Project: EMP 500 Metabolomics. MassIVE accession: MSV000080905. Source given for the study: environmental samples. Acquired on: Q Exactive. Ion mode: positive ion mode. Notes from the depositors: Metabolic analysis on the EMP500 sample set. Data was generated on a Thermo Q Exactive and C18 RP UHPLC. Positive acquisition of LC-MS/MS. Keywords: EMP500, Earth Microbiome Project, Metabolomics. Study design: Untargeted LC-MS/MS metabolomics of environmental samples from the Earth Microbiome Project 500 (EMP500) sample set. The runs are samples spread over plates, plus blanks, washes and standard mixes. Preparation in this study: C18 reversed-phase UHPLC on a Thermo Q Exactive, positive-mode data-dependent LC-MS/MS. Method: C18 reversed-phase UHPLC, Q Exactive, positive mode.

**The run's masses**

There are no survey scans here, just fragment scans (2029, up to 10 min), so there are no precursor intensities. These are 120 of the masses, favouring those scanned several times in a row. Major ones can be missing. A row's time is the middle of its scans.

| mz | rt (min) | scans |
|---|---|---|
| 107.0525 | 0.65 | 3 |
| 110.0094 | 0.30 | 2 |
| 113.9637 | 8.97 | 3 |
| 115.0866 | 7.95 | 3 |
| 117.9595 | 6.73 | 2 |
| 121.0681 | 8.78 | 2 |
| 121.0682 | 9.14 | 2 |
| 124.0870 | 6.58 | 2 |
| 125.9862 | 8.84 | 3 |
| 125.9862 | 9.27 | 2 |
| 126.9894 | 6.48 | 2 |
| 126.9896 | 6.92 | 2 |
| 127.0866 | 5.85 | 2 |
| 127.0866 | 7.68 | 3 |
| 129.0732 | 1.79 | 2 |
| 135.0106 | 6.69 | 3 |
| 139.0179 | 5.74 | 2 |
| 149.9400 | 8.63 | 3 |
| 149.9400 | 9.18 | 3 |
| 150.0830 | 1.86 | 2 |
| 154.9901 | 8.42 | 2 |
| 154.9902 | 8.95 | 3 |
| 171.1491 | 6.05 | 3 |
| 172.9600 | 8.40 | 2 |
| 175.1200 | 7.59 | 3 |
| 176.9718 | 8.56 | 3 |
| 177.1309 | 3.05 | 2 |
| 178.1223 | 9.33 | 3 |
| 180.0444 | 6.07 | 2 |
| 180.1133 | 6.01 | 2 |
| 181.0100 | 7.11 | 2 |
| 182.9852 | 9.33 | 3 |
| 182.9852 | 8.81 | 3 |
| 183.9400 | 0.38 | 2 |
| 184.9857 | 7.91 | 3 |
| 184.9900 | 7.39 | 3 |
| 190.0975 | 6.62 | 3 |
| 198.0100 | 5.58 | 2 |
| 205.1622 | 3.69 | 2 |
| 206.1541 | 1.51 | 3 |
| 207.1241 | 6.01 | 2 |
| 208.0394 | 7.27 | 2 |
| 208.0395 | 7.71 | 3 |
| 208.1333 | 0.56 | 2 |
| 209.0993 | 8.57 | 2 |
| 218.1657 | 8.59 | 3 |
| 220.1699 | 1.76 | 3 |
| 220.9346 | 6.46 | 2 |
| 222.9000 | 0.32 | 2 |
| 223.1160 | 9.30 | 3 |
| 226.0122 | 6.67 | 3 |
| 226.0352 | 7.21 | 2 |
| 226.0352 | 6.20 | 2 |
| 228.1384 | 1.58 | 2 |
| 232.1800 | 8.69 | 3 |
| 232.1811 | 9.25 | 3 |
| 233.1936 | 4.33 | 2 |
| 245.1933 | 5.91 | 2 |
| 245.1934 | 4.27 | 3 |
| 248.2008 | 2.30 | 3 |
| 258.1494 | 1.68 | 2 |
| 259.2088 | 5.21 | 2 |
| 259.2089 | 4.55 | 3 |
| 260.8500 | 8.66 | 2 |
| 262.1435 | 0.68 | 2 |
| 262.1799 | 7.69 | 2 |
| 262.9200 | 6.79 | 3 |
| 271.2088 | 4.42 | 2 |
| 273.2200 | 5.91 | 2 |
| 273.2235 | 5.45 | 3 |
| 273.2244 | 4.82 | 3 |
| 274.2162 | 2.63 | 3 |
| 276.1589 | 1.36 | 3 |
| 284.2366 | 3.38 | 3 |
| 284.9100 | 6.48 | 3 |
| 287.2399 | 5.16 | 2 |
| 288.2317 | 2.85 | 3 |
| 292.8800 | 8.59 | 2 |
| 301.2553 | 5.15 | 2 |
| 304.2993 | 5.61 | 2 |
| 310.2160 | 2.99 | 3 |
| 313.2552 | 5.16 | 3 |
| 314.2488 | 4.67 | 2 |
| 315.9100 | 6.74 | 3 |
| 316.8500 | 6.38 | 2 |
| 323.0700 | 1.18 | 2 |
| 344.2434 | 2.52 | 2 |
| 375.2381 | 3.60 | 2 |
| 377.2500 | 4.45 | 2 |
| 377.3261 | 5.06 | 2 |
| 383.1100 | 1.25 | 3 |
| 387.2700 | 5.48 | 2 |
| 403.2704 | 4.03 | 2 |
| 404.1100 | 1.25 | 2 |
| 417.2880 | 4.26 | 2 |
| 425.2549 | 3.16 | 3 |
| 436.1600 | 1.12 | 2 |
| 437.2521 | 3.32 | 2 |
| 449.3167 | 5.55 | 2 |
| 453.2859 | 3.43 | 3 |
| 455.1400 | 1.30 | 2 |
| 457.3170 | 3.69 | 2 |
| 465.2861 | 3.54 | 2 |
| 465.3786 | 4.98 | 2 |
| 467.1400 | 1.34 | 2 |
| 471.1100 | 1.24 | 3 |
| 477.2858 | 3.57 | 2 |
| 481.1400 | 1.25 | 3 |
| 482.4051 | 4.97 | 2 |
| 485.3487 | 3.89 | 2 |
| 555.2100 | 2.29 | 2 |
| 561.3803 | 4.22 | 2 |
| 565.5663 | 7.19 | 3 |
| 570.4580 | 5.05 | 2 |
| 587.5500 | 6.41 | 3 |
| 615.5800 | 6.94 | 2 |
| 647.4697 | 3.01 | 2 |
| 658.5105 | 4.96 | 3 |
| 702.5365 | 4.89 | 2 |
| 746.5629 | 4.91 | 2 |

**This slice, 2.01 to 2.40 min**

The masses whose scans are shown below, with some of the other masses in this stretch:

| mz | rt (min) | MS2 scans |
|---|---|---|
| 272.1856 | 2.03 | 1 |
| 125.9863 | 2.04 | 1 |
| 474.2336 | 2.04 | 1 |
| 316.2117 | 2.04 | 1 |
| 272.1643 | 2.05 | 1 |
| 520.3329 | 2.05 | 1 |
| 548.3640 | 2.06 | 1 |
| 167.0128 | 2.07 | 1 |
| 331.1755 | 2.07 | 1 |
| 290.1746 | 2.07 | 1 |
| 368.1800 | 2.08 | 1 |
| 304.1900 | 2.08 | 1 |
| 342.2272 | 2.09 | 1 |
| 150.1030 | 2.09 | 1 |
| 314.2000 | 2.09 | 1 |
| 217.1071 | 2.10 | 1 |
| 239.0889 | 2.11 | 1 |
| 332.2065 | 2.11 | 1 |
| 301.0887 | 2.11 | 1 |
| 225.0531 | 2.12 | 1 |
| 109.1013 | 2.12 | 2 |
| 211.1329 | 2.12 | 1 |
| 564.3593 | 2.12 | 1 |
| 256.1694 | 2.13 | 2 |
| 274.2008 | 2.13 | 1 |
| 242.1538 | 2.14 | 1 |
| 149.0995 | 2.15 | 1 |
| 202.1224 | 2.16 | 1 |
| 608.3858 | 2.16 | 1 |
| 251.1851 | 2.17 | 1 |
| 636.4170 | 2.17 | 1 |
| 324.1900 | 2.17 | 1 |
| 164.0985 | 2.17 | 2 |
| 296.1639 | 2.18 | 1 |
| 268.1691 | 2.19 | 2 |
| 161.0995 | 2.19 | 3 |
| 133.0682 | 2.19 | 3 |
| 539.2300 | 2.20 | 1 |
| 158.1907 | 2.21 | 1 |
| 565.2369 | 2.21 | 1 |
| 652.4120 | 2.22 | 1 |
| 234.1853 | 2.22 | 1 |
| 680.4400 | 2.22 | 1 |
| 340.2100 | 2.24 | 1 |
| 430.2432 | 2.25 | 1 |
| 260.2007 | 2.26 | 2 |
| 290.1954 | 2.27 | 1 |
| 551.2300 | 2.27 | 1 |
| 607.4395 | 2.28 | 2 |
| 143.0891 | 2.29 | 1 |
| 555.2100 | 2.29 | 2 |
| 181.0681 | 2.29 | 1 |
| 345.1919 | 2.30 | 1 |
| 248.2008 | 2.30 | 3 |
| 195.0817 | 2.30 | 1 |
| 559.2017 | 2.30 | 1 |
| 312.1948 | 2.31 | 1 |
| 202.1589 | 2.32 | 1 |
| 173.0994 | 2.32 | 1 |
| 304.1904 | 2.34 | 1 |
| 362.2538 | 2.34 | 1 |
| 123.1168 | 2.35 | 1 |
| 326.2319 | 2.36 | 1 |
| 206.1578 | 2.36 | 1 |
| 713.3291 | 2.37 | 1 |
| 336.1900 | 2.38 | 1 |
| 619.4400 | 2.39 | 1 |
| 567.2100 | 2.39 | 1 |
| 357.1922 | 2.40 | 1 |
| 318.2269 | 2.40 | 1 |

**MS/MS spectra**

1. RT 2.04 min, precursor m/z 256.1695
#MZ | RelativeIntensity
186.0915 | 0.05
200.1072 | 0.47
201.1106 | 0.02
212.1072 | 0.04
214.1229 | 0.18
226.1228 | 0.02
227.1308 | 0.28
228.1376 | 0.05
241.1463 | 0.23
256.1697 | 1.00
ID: The ion is C17H22NO+. Estimated probability 1.00.
Peak formulas, by exact mass: m/z 186.0915 C12H12NO+; m/z 200.1072 C13H14NO+; m/z 212.1072 C14H14NO+; m/z 214.1229 C14H16NO+; m/z 226.1228 C15H16NO+; m/z 227.1308 C15H17NO+•; m/z 228.1376 C15H18NO+; m/z 241.1463 C16H19NO+•; m/z 256.1697 precursor

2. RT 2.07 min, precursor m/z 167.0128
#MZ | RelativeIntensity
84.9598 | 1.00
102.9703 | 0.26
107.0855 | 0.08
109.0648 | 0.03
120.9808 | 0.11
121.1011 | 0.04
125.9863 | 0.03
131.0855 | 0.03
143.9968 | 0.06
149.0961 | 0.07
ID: Likely inorganic or metal-containing ion. Estimated probability 0.80.

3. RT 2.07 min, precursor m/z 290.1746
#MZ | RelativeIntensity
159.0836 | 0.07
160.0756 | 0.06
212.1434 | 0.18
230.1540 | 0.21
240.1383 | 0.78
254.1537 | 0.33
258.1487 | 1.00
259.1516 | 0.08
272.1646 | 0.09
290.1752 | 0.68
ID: The ion is C17H24NO3+. Estimated probability 1.00.
Peak formulas, by exact mass: m/z 160.0756 C10H10NO+; m/z 212.1434 C15H18N+; m/z 230.1540 C15H20NO+; m/z 240.1383 C16H18NO+; m/z 254.1537 C17H20NO+; m/z 258.1487 C16H20NO2+; m/z 272.1646 C17H22NO2+; m/z 290.1752 precursor

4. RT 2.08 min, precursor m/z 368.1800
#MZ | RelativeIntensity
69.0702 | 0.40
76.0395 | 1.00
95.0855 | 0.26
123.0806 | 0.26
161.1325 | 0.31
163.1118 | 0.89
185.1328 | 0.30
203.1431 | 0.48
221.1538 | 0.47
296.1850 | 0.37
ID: Ion C17H26N3O6+, likely [M+H]+ of C17H25N3O6; structure open. This scan alone may not settle the call. Estimated probability 0.76.
Peak formulas, by exact mass: m/z 69.0702 C5H9+; m/z 76.0395 C2H6NO2+; m/z 95.0855 C7H11+; m/z 123.0806 C8H11O+; m/z 161.1325 C12H17+; m/z 163.1118 C11H15O+; m/z 185.1328 C14H17+; m/z 203.1431 C14H19O+; m/z 221.1538 C14H21O2+; m/z 296.1850 C16H26NO4+
Ranked candidates for C17H25N3O6 [M+H]+: CCCCCC(O)c1cnc2ccn(C3OC(CO)C(O)C3O)c(=O)n12 (in silico): 0.11; something else: 0.89

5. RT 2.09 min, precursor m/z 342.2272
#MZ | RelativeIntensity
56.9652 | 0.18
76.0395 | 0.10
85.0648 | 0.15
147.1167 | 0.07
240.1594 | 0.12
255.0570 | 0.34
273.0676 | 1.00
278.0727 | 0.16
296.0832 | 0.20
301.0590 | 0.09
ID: Best ion formula, uncertain: C18H32NO5+. This scan alone may not settle the call. Much of the strong signal is not assigned to this ion.

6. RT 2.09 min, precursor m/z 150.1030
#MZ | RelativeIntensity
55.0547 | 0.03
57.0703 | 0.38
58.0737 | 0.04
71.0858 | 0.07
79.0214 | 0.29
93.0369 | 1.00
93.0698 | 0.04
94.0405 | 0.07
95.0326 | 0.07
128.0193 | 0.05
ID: Ion C7H17OS+, likely [M+H]+ of C7H16OS; structure open. What was isolated is the M+1 isotope of that ion. Estimated probability 0.90.

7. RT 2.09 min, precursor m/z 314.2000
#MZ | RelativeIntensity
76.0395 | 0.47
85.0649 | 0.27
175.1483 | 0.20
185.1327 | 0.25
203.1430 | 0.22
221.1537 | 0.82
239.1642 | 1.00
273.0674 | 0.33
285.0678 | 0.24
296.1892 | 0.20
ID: Neutral losses: H2O to 296.1892. By mass alone: 76.0395 C2H6NO2+.

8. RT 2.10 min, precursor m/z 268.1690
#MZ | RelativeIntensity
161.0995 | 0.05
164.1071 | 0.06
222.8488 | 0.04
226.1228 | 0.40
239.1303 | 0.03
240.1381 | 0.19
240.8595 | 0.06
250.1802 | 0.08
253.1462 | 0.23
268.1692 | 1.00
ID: The ion is C18H22NO+. Estimated probability 0.98.
Peak formulas, by exact mass: m/z 164.1071 C10H14NO+; m/z 226.1228 C15H16NO+; m/z 240.1381 C16H18NO+; m/z 253.1462 C17H19NO+•; m/z 268.1692 precursor

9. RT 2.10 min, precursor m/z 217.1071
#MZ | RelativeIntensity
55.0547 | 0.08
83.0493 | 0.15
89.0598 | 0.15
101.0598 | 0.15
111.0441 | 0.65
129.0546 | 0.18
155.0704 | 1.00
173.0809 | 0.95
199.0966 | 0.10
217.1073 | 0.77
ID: [M+H]+ of C10H16O5; best candidate, uncertain: Lactone G (AA-DEG), O=C1CCCCC(=O)OCCOCCO1. Estimated probability 0.62.
Peak formulas, by exact mass: m/z 55.0547 C4H7+; m/z 83.0493 C5H7O+; m/z 89.0598 C4H9O2+; m/z 101.0598 C5H9O2+; m/z 111.0441 C6H7O2+; m/z 129.0546 C6H9O3+; m/z 155.0704 C8H11O3+; m/z 173.0809 C8H13O4+; m/z 199.0966 C10H15O4+; m/z 217.1073 precursor
Ranked candidates for C10H16O5 [M+H]+: Lactone G (AA-DEG), O=C1CCCCC(=O)OCCOCCO1: 0.62; something else: 0.38

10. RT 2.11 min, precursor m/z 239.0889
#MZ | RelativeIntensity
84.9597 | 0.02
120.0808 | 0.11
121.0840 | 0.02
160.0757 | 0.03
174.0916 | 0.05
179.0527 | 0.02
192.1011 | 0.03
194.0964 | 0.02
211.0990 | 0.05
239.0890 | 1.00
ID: Elutes with scan 9, and together they fit one molecule, C10H16O5, as [M+H]+ there and [M+Na]+ here. Going by this scan only: By mass alone: 120.0808 C8H10N+. Possible markers: 120.0808 (phenylalanine immonium).

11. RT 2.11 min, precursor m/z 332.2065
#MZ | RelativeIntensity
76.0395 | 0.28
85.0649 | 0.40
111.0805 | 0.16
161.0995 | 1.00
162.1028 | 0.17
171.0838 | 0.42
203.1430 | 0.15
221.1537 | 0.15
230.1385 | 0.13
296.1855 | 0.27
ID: Ion C16H30NO6+, likely [M+H]+ of C16H29NO6; structure open. Estimated probability 0.82.
Peak formulas, by exact mass: m/z 76.0395 C2H6NO2+; m/z 85.0649 C5H9O+; m/z 111.0805 C7H11O+; m/z 203.1430 C14H19O+; m/z 221.1537 C14H21O2+; m/z 230.1385 C11H20NO4+; m/z 296.1855 C16H26NO4+

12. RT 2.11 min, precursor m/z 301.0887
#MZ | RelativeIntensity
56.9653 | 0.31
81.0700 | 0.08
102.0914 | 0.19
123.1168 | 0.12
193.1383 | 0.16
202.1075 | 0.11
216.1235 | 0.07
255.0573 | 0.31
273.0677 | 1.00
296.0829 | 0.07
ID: By mass alone: 81.0700 C6H9+.

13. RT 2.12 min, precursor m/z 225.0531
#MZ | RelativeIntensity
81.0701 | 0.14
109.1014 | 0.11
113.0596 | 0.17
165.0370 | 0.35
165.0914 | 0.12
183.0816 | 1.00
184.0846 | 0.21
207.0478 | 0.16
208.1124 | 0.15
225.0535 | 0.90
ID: By mass alone: 81.0701 C6H9+.

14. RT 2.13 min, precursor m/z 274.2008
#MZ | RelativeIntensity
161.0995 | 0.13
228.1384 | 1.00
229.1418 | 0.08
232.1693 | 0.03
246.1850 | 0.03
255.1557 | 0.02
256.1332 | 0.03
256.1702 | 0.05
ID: Best ion formula, uncertain: C14H28NO4+. This scan alone may not settle the call.

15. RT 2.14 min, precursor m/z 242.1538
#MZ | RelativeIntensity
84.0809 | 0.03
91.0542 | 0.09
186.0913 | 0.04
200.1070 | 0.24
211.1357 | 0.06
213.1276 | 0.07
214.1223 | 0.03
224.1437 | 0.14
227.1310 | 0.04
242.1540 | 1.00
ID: The ion is C16H20NO+. Estimated probability 0.99.
Peak formulas, by exact mass: m/z 84.0809 C5H10N+; m/z 91.0542 C7H7+; m/z 186.0913 C12H12NO+; m/z 200.1070 C13H14NO+; m/z 211.1357 C15H17N+•; m/z 213.1276 C15H17O+; m/z 214.1223 C14H16NO+; m/z 224.1437 C16H18N+; m/z 227.1310 C15H17NO+•; m/z 242.1540 precursor

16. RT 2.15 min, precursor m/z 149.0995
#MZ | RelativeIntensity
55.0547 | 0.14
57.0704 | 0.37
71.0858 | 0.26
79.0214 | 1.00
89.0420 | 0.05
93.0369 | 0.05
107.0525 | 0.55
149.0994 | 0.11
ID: Ion C7H17OS+, likely [M+H]+ of C7H16OS; structure open. Estimated probability 0.79.
Peak formulas, by exact mass: m/z 55.0547 C4H7+; m/z 57.0704 C4H9+; m/z 71.0858 C5H11+; m/z 79.0214 C2H7OS+; m/z 89.0420 C4H9S+; m/z 93.0369 C3H9OS+; m/z 107.0525 C4H11OS+; m/z 149.0994 precursor

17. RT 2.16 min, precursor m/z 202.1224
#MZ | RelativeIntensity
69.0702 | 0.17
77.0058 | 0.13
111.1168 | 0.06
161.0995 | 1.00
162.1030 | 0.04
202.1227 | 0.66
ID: By mass alone: 69.0702 C5H9+.

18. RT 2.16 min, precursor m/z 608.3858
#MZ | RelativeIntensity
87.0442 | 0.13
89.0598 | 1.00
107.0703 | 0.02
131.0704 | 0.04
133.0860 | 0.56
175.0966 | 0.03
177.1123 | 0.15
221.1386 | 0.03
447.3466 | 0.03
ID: Tentative: HO-PEG13-OH (C26H54O14, [M+NH4]+), OCCOCCOCCOCCOCCOCCOCCOCCOCCOCCOCCOCCOCCO, or a close isomer.
Peak formulas, by exact mass: m/z 87.0442 C4H7O2+; m/z 89.0598 C4H9O2+; m/z 133.0860 C6H13O3+; m/z 177.1123 C8H17O4+; m/z 221.1386 C10H21O5+

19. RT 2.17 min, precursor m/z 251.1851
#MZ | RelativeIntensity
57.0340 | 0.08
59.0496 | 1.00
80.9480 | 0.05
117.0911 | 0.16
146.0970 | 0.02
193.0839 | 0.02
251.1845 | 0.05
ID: [M+H]+ of C12H26O5; best candidate, uncertain: Tetrapropylene glycol, CC(O)COC(C)COC(C)COC(C)CO. Estimated probability 0.53. Class: Organooxygen compounds.
Peak formulas, by exact mass: m/z 57.0340 C3H5O+; m/z 59.0496 C3H7O+; m/z 117.0911 C6H13O2+; m/z 251.1845 precursor
Ranked candidates for C12H26O5 [M+H]+: Tetrapropylene glycol, CC(O)COC(C)COC(C)COC(C)CO: 0.53; CC(O)COCC(C)OC(C)COCC(C)O: 0.07; 1-[2-[2-(2-hydroxypropoxy)propoxy]propoxy]propan-2-ol, CC(O)COCC(C)OCC(C)OCC(C)O: 0.06; 3-[3-[3-(3-hydroxypropoxy)propoxy]propoxy]propan-1-ol, OCCCOCCCOCCCOCCCO: 0.04; something else: 0.30

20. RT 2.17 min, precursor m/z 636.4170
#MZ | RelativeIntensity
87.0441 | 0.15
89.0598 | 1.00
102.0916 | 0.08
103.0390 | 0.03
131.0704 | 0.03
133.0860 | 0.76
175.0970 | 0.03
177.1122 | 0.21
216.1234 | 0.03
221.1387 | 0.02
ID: Ion C28H62NO14+, likely [M+NH4]+ of C28H58O14; structure open. Estimated probability 0.93. Class: Organooxygen compounds.
Peak formulas, by exact mass: m/z 87.0441 C4H7O2+; m/z 89.0598 C4H9O2+; m/z 133.0860 C6H13O3+; m/z 177.1122 C8H17O4+
Ranked candidates for C28H58O14 [M+NH4]+: CCOCCOCCOCCOCCOCCOCCOCCOCCOCCOCCOCCOCCOCCO: 0.19; OCCOCCOCCOCCOCCOCCOCCCCOCCOCCOCCOCCOCCOCCO (in silico): 0.13; something else: 0.68

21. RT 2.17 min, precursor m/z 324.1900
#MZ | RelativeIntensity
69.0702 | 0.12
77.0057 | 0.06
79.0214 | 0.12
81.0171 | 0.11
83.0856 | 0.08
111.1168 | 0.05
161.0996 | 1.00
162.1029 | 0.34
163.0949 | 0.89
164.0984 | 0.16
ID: By mass alone: 111.1168 C8H15+, 83.0856 C6H11+, 69.0702 C5H9+.

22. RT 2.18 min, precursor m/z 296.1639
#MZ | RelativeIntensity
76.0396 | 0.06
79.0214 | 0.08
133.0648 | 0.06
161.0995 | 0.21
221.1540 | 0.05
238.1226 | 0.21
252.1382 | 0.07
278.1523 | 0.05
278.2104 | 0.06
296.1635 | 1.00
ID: Neutral losses: H2O to 278.1523. By mass alone: 76.0396 C2H6NO2+.

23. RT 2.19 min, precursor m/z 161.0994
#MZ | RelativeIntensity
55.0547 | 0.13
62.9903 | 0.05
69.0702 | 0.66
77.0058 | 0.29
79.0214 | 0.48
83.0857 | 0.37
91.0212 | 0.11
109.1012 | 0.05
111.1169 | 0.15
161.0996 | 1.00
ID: Ion C8H17OS+, likely [M+H]+ of C8H16OS; structure open. Estimated probability 0.84.
Peak formulas, by exact mass: m/z 55.0547 C4H7+; m/z 62.9903 CH3OS+; m/z 69.0702 C5H9+; m/z 77.0058 C2H5OS+; m/z 79.0214 C2H7OS+; m/z 83.0857 C6H11+; m/z 91.0212 C3H7OS+; m/z 109.1012 C8H13+; m/z 111.1169 C8H15+; m/z 161.0996 precursor
Ranked candidates for C8H16OS [M+H]+: 1-sulfinyloctane, CCCCCCCC=S=O: 0.22; 3-butyl-1-oxido-2,3,4,5-tetrahydrothiophen-1-ium, CCCCC1CC[S+]([O-])C1: 0.04; 2,4,6-trimethylthiane 1-oxide, CC1CC(C)S(=O)C(C)C1: 0.04; something else: 0.70

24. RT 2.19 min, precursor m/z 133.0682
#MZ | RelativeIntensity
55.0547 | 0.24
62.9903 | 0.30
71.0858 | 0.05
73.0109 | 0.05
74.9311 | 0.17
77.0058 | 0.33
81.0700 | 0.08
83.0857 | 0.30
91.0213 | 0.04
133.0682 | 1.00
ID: Ion C6H13OS+, likely [M+H]+ of C6H12OS; structure open. Estimated probability 0.87.
Peak formulas, by exact mass: m/z 55.0547 C4H7+; m/z 62.9903 CH3OS+; m/z 71.0858 C5H11+; m/z 73.0109 C3H5S+; m/z 77.0058 C2H5OS+; m/z 81.0700 C6H9+; m/z 83.0857 C6H11+; m/z 91.0213 C3H7OS+; m/z 133.0682 precursor
Ranked candidates for C6H12OS [M+H]+: 1-sulfinylhexane, CCCCCC=S=O: 0.37; 3-methyl-1-sulfinylpentane, CCC(C)CC=S=O: 0.14; something else: 0.49

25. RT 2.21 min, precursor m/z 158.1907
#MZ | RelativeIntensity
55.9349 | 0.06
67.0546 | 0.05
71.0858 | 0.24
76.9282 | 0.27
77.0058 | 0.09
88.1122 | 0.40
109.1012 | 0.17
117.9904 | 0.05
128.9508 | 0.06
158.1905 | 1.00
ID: The ion is C10H24N+.

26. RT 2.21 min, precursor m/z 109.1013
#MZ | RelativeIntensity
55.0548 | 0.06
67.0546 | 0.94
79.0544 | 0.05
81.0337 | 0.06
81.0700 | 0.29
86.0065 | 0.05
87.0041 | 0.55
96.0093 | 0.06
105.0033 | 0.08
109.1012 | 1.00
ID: The ion is C8H13+. Estimated probability 1.00.
Peak formulas, by exact mass: m/z 55.0548 C4H7+; m/z 67.0546 C5H7+; m/z 79.0544 C6H7+; m/z 81.0700 C6H9+; m/z 109.1012 precursor

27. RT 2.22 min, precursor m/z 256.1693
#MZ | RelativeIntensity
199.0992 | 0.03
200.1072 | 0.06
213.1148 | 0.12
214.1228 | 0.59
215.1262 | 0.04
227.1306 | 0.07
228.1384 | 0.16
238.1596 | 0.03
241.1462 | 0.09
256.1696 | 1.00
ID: The ion is C17H22NO+. Estimated probability 1.00.
Peak formulas, by exact mass: m/z 200.1072 C13H14NO+; m/z 213.1148 C14H15NO+•; m/z 214.1228 C14H16NO+; m/z 227.1306 C15H17NO+•; m/z 228.1384 C15H18NO+; m/z 238.1596 C17H20N+; m/z 241.1462 C16H19NO+•; m/z 256.1696 precursor

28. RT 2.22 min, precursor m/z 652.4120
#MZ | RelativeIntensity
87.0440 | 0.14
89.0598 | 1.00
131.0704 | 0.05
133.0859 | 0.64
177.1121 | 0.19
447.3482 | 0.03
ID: Tentative: HO-PEG14-OH (C28H58O15, [M+NH4]+), OCCOCCOCCOCCOCCOCCOCCOCCOCCOCCOCCOCCOCCOCCO, or a close isomer.
Peak formulas, by exact mass: m/z 87.0440 C4H7O2+; m/z 89.0598 C4H9O2+; m/z 131.0704 C6H11O3+; m/z 133.0859 C6H13O3+; m/z 177.1121 C8H17O4+

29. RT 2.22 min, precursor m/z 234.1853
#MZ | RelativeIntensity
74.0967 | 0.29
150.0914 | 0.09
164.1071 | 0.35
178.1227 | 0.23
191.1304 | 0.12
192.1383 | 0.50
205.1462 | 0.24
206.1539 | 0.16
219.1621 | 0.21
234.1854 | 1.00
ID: Ion C15H24NO+, likely [M+H]+ of C15H23NO; structure open. Estimated probability 0.93.
Peak formulas, by exact mass: m/z 74.0967 C4H12N+; m/z 150.0914 C9H12NO+; m/z 164.1071 C10H14NO+; m/z 178.1227 C11H16NO+; m/z 191.1304 C12H17NO+•; m/z 192.1383 C12H18NO+; m/z 205.1462 C13H19NO+•; m/z 206.1539 C13H20NO+; m/z 219.1621 C14H21NO+•; m/z 234.1854 precursor

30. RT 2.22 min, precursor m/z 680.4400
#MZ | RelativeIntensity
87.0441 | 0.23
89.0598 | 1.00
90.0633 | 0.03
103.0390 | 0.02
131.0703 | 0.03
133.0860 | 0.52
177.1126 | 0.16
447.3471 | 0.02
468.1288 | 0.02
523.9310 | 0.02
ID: Ion C30H66NO15+, likely [M+NH4]+ of C30H62O15; structure open. Estimated probability 0.87. Class: Organooxygen compounds.
Peak formulas, by exact mass: m/z 87.0441 C4H7O2+; m/z 89.0598 C4H9O2+; m/z 133.0860 C6H13O3+; m/z 177.1126 C8H17O4+
Ranked candidates for C30H62O15 [M+NH4]+: CCOCCOCCOCCOCCOCCOCCOCCOCCOCCOCCOCCOCCOCCOCCO: 0.43; OCCOCCOCCOCCOCCOCCOCCCCOCCOCCOCCOCCOCCOCCOCCO: 0.17; something else: 0.40

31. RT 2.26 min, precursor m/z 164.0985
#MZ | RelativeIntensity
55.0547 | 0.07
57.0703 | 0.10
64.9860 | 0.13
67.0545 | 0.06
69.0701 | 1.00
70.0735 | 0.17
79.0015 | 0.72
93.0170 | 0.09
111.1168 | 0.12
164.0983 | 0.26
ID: Unassigned.

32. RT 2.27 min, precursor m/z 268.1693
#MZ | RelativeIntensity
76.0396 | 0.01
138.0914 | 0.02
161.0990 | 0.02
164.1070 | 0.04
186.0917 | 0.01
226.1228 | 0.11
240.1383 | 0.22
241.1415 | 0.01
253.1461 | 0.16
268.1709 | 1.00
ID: The ion is C18H22NO+. Estimated probability 0.98.
Peak formulas, by exact mass: m/z 138.0914 C8H12NO+; m/z 164.1070 C10H14NO+; m/z 186.0917 C12H12NO+; m/z 226.1228 C15H16NO+; m/z 240.1383 C16H18NO+; m/z 253.1461 C17H19NO+•; m/z 268.1709 precursor

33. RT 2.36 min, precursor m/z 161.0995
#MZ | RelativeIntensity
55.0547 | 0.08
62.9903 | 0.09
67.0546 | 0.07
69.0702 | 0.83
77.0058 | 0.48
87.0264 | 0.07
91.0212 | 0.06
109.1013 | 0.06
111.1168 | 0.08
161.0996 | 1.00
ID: Ion C8H17OS+, likely [M+H]+ of C8H16OS; structure open. Estimated probability 0.85.
Peak formulas, by exact mass: m/z 55.0547 C4H7+; m/z 62.9903 CH3OS+; m/z 67.0546 C5H7+; m/z 69.0702 C5H9+; m/z 77.0058 C2H5OS+; m/z 87.0264 C4H7S+; m/z 91.0212 C3H7OS+; m/z 109.1013 C8H13+; m/z 111.1168 C8H15+; m/z 161.0996 precursor
Ranked candidates for C8H16OS [M+H]+: 1-sulfinyloctane, CCCCCCCC=S=O: 0.22; 3-butyl-1-oxido-2,3,4,5-tetrahydrothiophen-1-ium, CCCCC1CC[S+]([O-])C1: 0.04; 2,4,6-trimethylthiane 1-oxide, CC1CC(C)S(=O)C(C)C1: 0.04; something else: 0.70

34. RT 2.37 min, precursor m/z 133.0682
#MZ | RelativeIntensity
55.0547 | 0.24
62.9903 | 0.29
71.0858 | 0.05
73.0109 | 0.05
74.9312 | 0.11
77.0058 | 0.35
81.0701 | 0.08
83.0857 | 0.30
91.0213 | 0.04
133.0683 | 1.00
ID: Best ion formula, uncertain: C6H13OS+. Estimated probability 0.70.
Peak formulas, by exact mass: m/z 55.0547 C4H7+; m/z 62.9903 CH3OS+; m/z 71.0858 C5H11+; m/z 73.0109 C3H5S+; m/z 77.0058 C2H5OS+; m/z 81.0701 C6H9+; m/z 83.0857 C6H11+; m/z 91.0213 C3H7OS+; m/z 133.0683 precursor
Ranked candidates for C6H12OS [M+H]+: 1-sulfinylhexane, CCCCCC=S=O: 0.17; 3-methyl-1-sulfinylpentane, CCC(C)CC=S=O: 0.04; something else: 0.79

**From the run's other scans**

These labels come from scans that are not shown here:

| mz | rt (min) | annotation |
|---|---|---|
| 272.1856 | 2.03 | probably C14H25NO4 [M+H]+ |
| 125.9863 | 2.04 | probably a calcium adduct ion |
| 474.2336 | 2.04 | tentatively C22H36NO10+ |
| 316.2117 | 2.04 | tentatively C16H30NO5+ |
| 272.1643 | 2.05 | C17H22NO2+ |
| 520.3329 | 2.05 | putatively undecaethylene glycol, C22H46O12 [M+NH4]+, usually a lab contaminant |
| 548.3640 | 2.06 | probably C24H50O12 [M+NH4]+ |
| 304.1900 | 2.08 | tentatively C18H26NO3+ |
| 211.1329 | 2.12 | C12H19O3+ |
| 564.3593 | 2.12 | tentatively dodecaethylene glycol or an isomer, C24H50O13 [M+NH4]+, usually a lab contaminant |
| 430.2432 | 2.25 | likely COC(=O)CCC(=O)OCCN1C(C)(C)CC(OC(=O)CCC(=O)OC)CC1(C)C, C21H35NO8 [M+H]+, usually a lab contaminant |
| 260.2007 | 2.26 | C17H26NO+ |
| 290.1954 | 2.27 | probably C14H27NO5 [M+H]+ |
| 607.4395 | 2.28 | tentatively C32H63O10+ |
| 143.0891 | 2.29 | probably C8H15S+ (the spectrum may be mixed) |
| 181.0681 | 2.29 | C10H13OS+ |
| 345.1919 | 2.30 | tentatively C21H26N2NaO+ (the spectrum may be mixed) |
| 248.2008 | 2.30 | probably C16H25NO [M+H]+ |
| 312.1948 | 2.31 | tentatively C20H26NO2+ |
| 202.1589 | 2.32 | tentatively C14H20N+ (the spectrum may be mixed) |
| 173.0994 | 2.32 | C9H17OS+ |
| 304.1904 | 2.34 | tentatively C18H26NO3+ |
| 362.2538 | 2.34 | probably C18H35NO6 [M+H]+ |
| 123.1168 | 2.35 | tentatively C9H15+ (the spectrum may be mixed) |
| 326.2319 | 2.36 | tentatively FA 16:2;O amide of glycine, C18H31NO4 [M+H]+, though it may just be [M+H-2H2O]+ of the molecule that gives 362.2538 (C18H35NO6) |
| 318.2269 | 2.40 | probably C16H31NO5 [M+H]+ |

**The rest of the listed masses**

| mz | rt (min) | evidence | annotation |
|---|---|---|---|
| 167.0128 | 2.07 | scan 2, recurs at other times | probably an inorganic or metal-containing ion (perhaps background, or a peak's tail) |
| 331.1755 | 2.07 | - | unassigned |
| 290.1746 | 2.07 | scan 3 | C17H24NO3+ |
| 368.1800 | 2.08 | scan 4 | probably C17H25N3O6 [M+H]+ |
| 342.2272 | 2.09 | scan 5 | tentatively C18H32NO5+ (the spectrum may be mixed) |
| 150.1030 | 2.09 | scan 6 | perhaps an isotope peak of C7H17OS+ |
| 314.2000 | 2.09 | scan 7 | unassigned |
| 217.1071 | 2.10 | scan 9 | tentatively Lactone G (AA-DEG), C10H16O5 [M+H]+, usually a lab contaminant |
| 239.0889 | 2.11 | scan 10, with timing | probably [M+Na]+ of the molecule that gives 217.1071 (tentatively Lactone G (AA-DEG)), usually a lab contaminant |
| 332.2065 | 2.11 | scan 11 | probably C16H29NO6 [M+H]+ |
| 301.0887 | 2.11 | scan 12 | unassigned |
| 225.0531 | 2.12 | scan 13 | unassigned |
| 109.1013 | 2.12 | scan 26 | C8H13+ |
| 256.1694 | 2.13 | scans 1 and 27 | C17H22NO+ |
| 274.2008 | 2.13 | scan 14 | tentatively C14H28NO4+ |
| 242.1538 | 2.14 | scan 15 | C16H20NO+ |
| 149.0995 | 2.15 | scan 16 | probably C7H16OS [M+H]+ |
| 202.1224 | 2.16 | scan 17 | unassigned |
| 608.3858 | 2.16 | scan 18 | tentatively HO-PEG13-OH or an isomer, C26H54O14 [M+NH4]+, usually a lab contaminant |
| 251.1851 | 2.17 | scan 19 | tentatively Tetrapropylene glycol, C12H26O5 [M+H]+, usually a lab contaminant |
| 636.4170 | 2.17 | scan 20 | probably C28H58O14 [M+NH4]+ |
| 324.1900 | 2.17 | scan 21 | unassigned |
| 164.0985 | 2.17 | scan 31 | unassigned |
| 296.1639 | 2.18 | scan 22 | unassigned |
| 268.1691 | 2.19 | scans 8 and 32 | C18H22NO+ |
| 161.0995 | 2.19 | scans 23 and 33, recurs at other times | probably C8H16OS [M+H]+ (perhaps background, or a peak's tail) |
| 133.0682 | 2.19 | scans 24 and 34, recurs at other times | probably C6H12OS [M+H]+ (perhaps background, or a peak's tail) |
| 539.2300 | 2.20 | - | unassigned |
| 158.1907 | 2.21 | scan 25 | probably C10H24N+ |
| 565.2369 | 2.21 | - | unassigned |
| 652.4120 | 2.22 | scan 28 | tentatively HO-PEG14-OH or an isomer, C28H58O15 [M+NH4]+, usually a lab contaminant |
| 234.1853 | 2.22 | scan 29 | probably C15H23NO [M+H]+ |
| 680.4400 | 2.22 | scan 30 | probably C30H62O15 [M+NH4]+ |
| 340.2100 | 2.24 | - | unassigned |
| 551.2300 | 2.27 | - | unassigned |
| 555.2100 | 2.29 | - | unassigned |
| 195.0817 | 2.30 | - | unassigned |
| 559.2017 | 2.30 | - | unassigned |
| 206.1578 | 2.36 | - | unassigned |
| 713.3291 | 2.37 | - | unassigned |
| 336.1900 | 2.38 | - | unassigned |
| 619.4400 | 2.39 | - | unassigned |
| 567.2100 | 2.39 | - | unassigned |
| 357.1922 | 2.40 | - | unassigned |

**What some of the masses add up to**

- At 2.10 min, 2 masses probably come from one molecule, tentatively Lactone G (AA-DEG) (C10H16O5), usually a lab contaminant: 217.1071 [M+H]+ and 239.0889 [M+Na]+.